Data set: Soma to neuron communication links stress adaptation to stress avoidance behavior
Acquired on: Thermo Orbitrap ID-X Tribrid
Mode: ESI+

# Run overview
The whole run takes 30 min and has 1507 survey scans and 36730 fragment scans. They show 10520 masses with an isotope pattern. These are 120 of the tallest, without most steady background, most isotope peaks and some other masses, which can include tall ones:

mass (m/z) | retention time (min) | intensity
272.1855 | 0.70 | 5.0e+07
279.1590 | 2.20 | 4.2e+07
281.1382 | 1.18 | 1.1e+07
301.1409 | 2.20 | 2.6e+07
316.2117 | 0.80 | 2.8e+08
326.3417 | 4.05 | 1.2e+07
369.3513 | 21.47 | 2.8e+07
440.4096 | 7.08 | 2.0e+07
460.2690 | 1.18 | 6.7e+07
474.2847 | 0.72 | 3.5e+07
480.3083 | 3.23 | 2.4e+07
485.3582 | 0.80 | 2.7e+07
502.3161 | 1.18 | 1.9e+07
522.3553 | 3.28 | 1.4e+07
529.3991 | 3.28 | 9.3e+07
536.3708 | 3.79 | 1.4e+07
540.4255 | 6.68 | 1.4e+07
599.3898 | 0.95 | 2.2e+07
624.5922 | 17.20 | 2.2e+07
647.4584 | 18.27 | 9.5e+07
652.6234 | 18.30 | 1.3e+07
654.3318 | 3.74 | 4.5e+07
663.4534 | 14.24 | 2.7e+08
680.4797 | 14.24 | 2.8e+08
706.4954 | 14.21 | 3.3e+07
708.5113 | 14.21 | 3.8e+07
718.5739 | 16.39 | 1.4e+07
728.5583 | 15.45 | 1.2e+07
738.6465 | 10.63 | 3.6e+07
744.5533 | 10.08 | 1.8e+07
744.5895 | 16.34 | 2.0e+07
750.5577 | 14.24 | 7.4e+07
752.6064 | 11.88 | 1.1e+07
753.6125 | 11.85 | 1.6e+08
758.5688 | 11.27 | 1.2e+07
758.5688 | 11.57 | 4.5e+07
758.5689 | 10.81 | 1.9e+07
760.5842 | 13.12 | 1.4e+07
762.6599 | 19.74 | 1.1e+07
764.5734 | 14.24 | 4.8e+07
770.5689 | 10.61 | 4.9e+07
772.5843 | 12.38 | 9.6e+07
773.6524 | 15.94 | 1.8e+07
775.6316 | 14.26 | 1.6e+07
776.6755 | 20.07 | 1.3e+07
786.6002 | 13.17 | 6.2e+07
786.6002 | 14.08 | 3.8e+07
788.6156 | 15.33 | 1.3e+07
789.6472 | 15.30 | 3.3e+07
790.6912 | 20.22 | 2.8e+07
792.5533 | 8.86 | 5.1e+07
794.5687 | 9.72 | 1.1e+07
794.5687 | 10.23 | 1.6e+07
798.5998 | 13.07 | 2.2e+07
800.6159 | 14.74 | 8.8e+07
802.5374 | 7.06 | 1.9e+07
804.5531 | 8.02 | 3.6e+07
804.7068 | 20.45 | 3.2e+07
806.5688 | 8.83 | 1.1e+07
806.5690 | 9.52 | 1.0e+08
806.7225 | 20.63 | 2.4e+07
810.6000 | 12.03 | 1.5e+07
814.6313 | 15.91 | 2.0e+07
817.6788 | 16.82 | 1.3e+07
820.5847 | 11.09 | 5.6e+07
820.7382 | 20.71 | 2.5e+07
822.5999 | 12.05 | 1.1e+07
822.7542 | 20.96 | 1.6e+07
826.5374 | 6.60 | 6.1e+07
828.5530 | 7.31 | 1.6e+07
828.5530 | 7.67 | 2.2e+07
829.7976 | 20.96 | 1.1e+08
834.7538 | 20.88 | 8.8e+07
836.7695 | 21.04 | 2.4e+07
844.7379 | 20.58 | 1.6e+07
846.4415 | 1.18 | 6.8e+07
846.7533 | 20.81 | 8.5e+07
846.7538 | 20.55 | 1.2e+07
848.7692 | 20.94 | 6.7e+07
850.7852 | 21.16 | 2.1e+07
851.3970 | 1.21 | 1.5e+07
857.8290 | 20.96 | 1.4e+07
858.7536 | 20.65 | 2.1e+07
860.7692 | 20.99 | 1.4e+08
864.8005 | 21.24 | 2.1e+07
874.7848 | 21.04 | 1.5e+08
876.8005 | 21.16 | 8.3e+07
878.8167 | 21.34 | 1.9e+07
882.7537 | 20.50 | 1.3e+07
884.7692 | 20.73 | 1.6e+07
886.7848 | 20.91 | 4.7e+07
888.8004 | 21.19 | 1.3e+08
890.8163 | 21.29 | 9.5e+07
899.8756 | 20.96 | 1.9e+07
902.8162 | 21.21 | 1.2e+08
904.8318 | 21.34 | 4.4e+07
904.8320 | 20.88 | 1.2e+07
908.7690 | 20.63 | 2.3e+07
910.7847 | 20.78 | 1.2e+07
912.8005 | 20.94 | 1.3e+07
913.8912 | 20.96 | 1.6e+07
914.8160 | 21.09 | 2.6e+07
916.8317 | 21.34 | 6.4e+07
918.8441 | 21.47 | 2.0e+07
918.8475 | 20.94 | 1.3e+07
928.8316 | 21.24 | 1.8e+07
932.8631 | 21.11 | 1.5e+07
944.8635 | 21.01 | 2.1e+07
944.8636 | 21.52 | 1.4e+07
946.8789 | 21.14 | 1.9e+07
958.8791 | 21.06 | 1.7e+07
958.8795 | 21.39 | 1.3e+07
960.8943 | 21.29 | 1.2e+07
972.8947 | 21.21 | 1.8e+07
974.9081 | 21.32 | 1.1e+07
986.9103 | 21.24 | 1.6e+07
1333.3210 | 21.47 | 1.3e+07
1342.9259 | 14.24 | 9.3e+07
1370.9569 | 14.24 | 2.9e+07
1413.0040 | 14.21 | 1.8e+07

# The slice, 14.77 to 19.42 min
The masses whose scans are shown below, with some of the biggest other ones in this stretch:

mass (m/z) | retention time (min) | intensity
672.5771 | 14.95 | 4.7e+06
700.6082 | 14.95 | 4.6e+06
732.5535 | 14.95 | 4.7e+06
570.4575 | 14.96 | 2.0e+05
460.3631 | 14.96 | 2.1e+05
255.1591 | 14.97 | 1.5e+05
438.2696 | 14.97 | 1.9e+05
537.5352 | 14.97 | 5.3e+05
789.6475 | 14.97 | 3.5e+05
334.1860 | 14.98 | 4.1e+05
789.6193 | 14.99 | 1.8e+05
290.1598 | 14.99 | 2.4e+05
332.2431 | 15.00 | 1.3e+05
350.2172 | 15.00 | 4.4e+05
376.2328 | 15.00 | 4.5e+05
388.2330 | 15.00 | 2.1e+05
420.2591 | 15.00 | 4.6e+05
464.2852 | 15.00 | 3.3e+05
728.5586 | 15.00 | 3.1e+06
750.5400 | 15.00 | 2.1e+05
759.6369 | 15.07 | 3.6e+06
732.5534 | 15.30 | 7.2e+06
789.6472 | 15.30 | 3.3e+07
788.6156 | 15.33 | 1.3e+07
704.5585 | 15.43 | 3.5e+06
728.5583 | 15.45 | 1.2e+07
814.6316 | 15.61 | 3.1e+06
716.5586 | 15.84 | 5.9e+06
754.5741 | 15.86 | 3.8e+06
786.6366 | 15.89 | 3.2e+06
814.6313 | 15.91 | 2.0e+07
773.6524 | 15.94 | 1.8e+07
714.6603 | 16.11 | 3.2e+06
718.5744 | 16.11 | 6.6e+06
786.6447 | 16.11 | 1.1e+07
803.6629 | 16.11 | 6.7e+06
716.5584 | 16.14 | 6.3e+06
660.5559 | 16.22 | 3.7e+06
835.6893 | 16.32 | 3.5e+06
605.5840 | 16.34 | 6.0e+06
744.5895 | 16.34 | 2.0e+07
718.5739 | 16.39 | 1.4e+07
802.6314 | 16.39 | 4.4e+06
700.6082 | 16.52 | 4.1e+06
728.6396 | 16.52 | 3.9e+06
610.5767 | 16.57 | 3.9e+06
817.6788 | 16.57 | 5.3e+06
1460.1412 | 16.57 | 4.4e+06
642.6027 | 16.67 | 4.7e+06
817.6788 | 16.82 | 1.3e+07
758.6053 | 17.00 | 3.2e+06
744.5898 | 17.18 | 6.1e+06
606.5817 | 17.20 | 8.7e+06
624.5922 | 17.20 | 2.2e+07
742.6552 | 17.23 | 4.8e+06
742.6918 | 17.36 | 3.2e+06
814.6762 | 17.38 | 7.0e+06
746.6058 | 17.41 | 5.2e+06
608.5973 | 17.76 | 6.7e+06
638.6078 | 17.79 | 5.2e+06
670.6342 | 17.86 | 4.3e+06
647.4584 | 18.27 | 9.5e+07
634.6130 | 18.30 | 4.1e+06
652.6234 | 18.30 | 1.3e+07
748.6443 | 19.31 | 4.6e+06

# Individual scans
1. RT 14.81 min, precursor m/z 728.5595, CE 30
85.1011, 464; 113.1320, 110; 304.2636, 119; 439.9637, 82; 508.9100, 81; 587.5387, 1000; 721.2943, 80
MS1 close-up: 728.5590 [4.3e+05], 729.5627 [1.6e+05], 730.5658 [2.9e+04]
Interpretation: Fragments: 587.5387 C39H71O3+, 85.1011 C6H13+. C41H79NO7P+; most likely C41H78NO7P as [M+H]+. No structure assigned. Likely class: Glycerophospholipids.

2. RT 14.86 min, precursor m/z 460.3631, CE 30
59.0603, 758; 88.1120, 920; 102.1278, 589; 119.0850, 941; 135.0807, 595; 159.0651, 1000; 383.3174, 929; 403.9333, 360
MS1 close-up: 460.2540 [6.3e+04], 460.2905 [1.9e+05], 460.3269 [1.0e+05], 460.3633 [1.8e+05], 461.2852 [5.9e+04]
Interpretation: Assigned ions: 159.0651 C7H11O4+, 135.0807 C9H11O+, 119.0850 C9H11+. The ion is C25H50NO6+. Likely class: Glycerolipids.

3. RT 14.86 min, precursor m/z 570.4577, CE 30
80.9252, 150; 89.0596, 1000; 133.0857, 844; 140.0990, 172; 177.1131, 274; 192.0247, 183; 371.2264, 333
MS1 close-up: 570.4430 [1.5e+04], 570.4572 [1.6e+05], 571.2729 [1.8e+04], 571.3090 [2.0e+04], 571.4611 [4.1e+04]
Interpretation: Assigned product ions: 371.2264 C16H35O9+, 133.0857 C6H13O3+, 89.0596 C4H9O2+. C29H64NO9+; most likely C29H60O9 as [M+NH4]+. No structure assigned. Likely class: Organooxygen compounds.
Possible structures for C29H60O9 [M+NH4]+ (probability):
CCCCCCCCCCCC(C)OCCOCCOCCOCCOCCOCCOCCOCCO 0.26
CCCCCCCCCCCCCOCCOCCOCCOCCOCCOCCOCCOCCO 0.14
CCCCCCCCCCC(CC)OCCOCCOCCOCCOCCOCCOCCOCCO (in silico) 0.04
CCCCCCC(CCCCCC)OCCOCCOCCOCCOCCOCCOCCOCCO (in silico) 0.03
other 0.53

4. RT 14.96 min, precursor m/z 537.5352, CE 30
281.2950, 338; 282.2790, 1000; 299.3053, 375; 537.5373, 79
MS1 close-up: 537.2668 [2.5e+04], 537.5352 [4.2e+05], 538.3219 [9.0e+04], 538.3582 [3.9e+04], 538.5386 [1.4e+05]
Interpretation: Fragments: 299.3053 C18H39N2O+, 282.2790 C18H36NO+. The ion is C34H69N2O2+. Likely class: Fatty Acyls.

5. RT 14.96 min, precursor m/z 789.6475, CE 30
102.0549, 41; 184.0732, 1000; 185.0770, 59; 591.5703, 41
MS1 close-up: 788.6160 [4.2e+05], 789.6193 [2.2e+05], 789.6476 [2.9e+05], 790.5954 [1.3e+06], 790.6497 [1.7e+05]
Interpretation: Fragment formulas: 591.5703 C39H75O3+, 184.0732 C5H15NO4P+. Tentative composition C44H90N2O7P+. The spectrum may be mixed.

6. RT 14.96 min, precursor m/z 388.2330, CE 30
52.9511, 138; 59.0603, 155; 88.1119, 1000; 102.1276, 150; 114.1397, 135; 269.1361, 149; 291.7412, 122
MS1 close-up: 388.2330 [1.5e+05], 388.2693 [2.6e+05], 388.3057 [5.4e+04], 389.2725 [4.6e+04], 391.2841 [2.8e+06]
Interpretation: Small ions: 102.1276 C6H16N+, 88.1119 C5H14N+, 59.0603 C2H7N2+. The spectrum may be mixed.

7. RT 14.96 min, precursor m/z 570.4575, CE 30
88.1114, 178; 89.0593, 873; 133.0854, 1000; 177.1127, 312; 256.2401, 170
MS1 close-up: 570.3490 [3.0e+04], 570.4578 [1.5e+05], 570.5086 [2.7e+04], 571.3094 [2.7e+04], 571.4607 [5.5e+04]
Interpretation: Tentative composition C29H64NO9+. A better scan would help confirm this.

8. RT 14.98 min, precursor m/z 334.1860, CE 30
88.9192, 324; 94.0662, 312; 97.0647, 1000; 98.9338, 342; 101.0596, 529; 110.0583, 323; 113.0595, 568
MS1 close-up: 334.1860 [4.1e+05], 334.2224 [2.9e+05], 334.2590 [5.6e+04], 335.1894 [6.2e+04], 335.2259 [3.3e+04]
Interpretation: Tentative composition C15H28NO7+. A better scan would help confirm this.

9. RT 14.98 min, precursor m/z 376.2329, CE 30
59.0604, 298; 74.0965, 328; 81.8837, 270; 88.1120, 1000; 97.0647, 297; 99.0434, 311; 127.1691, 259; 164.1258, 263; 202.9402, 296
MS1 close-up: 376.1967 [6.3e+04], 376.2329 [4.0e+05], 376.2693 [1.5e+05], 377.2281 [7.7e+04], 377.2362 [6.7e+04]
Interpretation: Tentative composition C18H34NO7+. Another ion of the same compound would help confirm this.

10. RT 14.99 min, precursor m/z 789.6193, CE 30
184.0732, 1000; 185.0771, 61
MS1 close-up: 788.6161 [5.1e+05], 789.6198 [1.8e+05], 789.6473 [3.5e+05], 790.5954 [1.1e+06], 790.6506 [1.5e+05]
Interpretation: [M+H]+ of PC 36:1, C44H86NO8P. The selected precursor is its M+1 isotope peak. The spectrum may be mixed.

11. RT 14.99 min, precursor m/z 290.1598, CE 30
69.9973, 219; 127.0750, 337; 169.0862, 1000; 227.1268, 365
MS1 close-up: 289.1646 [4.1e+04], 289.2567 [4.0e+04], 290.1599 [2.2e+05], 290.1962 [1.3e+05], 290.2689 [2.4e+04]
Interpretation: Fragments: 227.1268 C12H19O4+, 169.0862 C9H13O3+, 127.0750 C7H11O2+. Tentative composition C13H24NO6+.
Possible structures for C13H23NO6 [M+H]+ (probability):
diethyl 2-[(2S)-4-methyl-1-nitropentan-2-yl]propanedioate, CCOC(=O)C(C(=O)OCC)C(CC(C)C)C[N+](=O)[O-] 0.18
other 0.82

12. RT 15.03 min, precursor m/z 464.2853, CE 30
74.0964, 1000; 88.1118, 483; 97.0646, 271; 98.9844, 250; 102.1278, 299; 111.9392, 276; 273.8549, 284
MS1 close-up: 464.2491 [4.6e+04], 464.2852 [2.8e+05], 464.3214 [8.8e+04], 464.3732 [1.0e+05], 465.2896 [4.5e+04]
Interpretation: Tentative composition C22H42NO9+. Another ion of the same compound would help confirm this. The spectrum may be mixed.

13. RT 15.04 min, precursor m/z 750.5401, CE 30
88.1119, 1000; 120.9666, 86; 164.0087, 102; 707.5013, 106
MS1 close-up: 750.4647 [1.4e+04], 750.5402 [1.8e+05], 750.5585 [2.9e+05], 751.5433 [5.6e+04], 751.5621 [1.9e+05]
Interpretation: This mass peaks at the same time as that of scan 1, and together they fit one molecule, C41H78NO7P, as [M+H]+ there and [M+Na]+ here. Peaks explained: 164.0087 C2H8NNaO4P+, 88.1119 C5H14N+. Probably PE O-36:3, C41H78NO7P, as [M+Na]+. The spectrum may be mixed.

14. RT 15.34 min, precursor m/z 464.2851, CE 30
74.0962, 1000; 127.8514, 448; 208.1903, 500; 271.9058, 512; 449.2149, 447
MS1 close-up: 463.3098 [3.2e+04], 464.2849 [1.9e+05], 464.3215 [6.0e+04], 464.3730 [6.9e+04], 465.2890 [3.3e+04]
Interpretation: Tentative composition C22H42NO9+. Another ion of the same compound would help confirm this. Much of the strong signal is not assigned to this ion.

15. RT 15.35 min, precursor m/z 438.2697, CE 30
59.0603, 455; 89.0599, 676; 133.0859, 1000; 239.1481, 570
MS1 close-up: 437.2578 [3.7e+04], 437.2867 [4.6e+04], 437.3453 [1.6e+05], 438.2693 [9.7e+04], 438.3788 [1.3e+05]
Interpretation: Tentative composition C20H40NO9+. Another ion of the same compound would help confirm this. The spectrum may be mixed.

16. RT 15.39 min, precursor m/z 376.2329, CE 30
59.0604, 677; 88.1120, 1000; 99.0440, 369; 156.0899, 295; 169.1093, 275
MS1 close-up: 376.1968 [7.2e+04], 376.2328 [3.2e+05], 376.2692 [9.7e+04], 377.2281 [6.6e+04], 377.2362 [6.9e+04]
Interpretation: Tentative composition C18H34NO7+. A better scan would help confirm this.

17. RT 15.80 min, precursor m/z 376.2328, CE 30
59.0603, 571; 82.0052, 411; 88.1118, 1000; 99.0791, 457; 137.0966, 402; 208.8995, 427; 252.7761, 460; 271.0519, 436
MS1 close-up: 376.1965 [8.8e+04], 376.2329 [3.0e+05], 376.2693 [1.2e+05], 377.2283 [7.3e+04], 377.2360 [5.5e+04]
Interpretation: Tentative composition C18H34NO7+. A better scan would help confirm this.

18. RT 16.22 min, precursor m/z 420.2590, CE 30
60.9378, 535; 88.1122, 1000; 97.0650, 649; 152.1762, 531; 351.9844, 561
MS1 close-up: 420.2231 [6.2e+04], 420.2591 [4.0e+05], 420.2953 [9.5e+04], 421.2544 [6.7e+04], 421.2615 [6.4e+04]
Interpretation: Assigned ions: 97.0650 C6H9O+, 88.1122 C5H14N+. Tentative composition C20H38NO8+.

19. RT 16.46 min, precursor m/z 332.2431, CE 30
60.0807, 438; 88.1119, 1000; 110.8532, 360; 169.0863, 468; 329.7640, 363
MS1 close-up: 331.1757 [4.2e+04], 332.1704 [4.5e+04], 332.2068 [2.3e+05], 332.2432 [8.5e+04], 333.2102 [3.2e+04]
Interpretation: Fragments: 169.0863 C9H13O3+, 88.1119 C5H14N+. Tentative composition C17H34NO5+. The spectrum may be mixed.

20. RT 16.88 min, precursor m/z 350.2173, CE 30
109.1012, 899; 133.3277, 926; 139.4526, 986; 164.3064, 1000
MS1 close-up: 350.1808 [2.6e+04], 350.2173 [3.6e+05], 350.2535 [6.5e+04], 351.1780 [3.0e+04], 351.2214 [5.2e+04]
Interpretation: Tentative composition C16H32NO7+. Another ion of the same compound would help confirm this. Much of the strong signal is not assigned to this ion.

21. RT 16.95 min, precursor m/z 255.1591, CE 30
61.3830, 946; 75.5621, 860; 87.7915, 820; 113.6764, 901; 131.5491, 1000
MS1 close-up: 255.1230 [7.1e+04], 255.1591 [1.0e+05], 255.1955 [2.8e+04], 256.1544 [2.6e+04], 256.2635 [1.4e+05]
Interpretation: Tentative composition C14H23O4+. A better scan would help confirm this. Much of the strong signal is not assigned to this ion. The spectrum may be mixed.

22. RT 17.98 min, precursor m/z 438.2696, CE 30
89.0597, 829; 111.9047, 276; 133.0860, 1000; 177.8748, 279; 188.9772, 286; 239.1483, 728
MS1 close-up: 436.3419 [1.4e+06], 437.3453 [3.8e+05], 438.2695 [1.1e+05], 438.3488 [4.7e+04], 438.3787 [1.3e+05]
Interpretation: Tentative composition C20H40NO9+. This spectrum alone may not be enough to confirm it. The spectrum may be mixed.

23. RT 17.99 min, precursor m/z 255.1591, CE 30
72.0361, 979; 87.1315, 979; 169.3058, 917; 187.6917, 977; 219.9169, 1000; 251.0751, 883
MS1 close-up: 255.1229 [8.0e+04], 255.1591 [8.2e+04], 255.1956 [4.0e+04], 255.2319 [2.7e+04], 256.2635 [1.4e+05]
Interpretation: Tentative composition C14H23O4+. A better scan would help confirm this. Much of the strong signal is not assigned to this ion. The spectrum may be mixed.

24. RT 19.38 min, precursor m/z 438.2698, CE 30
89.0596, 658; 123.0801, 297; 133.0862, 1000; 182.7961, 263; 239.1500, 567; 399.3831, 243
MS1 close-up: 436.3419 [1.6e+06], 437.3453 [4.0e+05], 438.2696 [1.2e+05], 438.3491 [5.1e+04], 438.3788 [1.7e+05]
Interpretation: Assigned product ions: 133.0862 C6H13O3+, 123.0801 C8H11O+, 89.0596 C4H9O2+. Tentative composition C20H40NO9+. The spectrum may be mixed.

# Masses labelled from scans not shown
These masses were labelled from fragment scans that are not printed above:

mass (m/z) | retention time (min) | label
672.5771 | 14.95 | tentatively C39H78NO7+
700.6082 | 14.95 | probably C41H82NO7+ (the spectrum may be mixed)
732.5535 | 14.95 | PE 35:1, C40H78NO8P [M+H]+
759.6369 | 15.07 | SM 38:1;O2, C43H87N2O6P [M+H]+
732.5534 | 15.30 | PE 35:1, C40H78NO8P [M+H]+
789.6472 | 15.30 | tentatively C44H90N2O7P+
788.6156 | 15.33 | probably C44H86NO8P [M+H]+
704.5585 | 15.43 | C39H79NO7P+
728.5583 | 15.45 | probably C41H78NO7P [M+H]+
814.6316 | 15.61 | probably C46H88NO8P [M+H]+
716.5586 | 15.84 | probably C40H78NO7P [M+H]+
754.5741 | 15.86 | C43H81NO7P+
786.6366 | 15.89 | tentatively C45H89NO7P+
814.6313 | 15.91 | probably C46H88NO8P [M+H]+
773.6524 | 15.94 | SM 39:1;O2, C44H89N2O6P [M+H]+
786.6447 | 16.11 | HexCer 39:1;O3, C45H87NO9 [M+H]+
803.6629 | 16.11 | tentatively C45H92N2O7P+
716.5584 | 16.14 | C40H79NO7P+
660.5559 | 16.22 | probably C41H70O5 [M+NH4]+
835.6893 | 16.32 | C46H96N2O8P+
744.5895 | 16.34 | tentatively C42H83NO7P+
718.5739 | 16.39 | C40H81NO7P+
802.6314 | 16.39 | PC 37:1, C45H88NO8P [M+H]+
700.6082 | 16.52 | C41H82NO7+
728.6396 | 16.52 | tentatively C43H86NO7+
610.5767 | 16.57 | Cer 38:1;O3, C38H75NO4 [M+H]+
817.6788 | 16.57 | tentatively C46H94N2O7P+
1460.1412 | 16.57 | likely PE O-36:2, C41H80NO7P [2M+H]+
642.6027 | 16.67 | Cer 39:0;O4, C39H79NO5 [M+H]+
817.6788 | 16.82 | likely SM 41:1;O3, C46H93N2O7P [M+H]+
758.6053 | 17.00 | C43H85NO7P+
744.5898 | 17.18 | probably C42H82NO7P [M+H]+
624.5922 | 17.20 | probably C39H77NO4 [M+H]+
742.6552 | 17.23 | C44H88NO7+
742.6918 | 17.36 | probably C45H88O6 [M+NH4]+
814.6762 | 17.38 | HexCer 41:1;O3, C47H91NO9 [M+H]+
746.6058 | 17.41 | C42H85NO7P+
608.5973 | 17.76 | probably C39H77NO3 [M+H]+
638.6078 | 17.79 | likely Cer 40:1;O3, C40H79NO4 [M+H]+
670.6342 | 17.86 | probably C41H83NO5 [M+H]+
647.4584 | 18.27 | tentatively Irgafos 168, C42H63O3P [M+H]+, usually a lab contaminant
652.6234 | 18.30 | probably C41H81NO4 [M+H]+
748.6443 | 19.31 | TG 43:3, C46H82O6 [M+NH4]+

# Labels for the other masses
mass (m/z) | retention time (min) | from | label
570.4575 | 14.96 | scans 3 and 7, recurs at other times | probably C29H60O9 [M+NH4]+ (perhaps background, or a peak's tail)
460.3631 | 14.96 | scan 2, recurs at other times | C25H50NO6+ (perhaps background, or a peak's tail)
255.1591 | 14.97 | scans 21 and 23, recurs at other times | tentatively C14H23O4+ (the spectrum may be mixed) (perhaps background, or a peak's tail)
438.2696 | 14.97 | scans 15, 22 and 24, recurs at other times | tentatively C20H40NO9+ (the spectrum may be mixed) (perhaps background, or a peak's tail)
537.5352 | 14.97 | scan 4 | C34H69N2O2+
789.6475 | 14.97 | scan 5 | tentatively C44H90N2O7P+ (the spectrum may be mixed)
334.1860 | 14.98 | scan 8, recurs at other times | tentatively C15H28NO7+ (perhaps background, or a peak's tail)
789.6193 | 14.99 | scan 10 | perhaps an isotope peak of C44H87NO8P+
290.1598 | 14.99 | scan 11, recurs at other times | tentatively C13H24NO6+ (perhaps background, or a peak's tail)
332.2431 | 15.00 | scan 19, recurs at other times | tentatively C17H34NO5+ (the spectrum may be mixed) (perhaps background, or a peak's tail)
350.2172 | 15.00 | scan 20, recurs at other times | tentatively C16H32NO7+ (the spectrum may be mixed) (perhaps background, or a peak's tail)
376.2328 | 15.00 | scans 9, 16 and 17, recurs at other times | tentatively C18H34NO7+ (perhaps background, or a peak's tail)
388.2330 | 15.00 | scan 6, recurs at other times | unknown (perhaps background, or a peak's tail)
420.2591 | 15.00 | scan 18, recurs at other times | tentatively C20H38NO8+ (perhaps background, or a peak's tail)
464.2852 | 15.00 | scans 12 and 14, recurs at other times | tentatively C22H42NO9+ (the spectrum may be mixed) (perhaps background, or a peak's tail)
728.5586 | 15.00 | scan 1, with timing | probably [M+H]+ of the molecule that gives 750.5400 (likely PE O-36:3)
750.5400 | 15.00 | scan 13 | likely PE O-36:3, C41H78NO7P [M+Na]+ (the spectrum may be mixed)
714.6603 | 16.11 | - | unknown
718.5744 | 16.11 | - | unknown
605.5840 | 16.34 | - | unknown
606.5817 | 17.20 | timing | probably [M+H-H2O]+ of the molecule that gives 624.5922 (C39H77NO4)
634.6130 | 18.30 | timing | probably [M+H-H2O]+ of the molecule that gives 652.6234 (C41H81NO4)

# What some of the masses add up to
- At 15.00 min, 2 masses probably come from one molecule, likely PE O-36:3 (C41H78NO7P): 750.5400 [M+Na]+ and 728.5586 [M+H]+.
- At 17.20 min, 2 masses probably come from one molecule, C39H77NO4: 624.5922 [M+H]+ and 606.5817 [M+H-H2O]+.
- At 18.30 min, 2 masses probably come from one molecule, C41H81NO4: 652.6234 [M+H]+ and 634.6130 [M+H-H2O]+.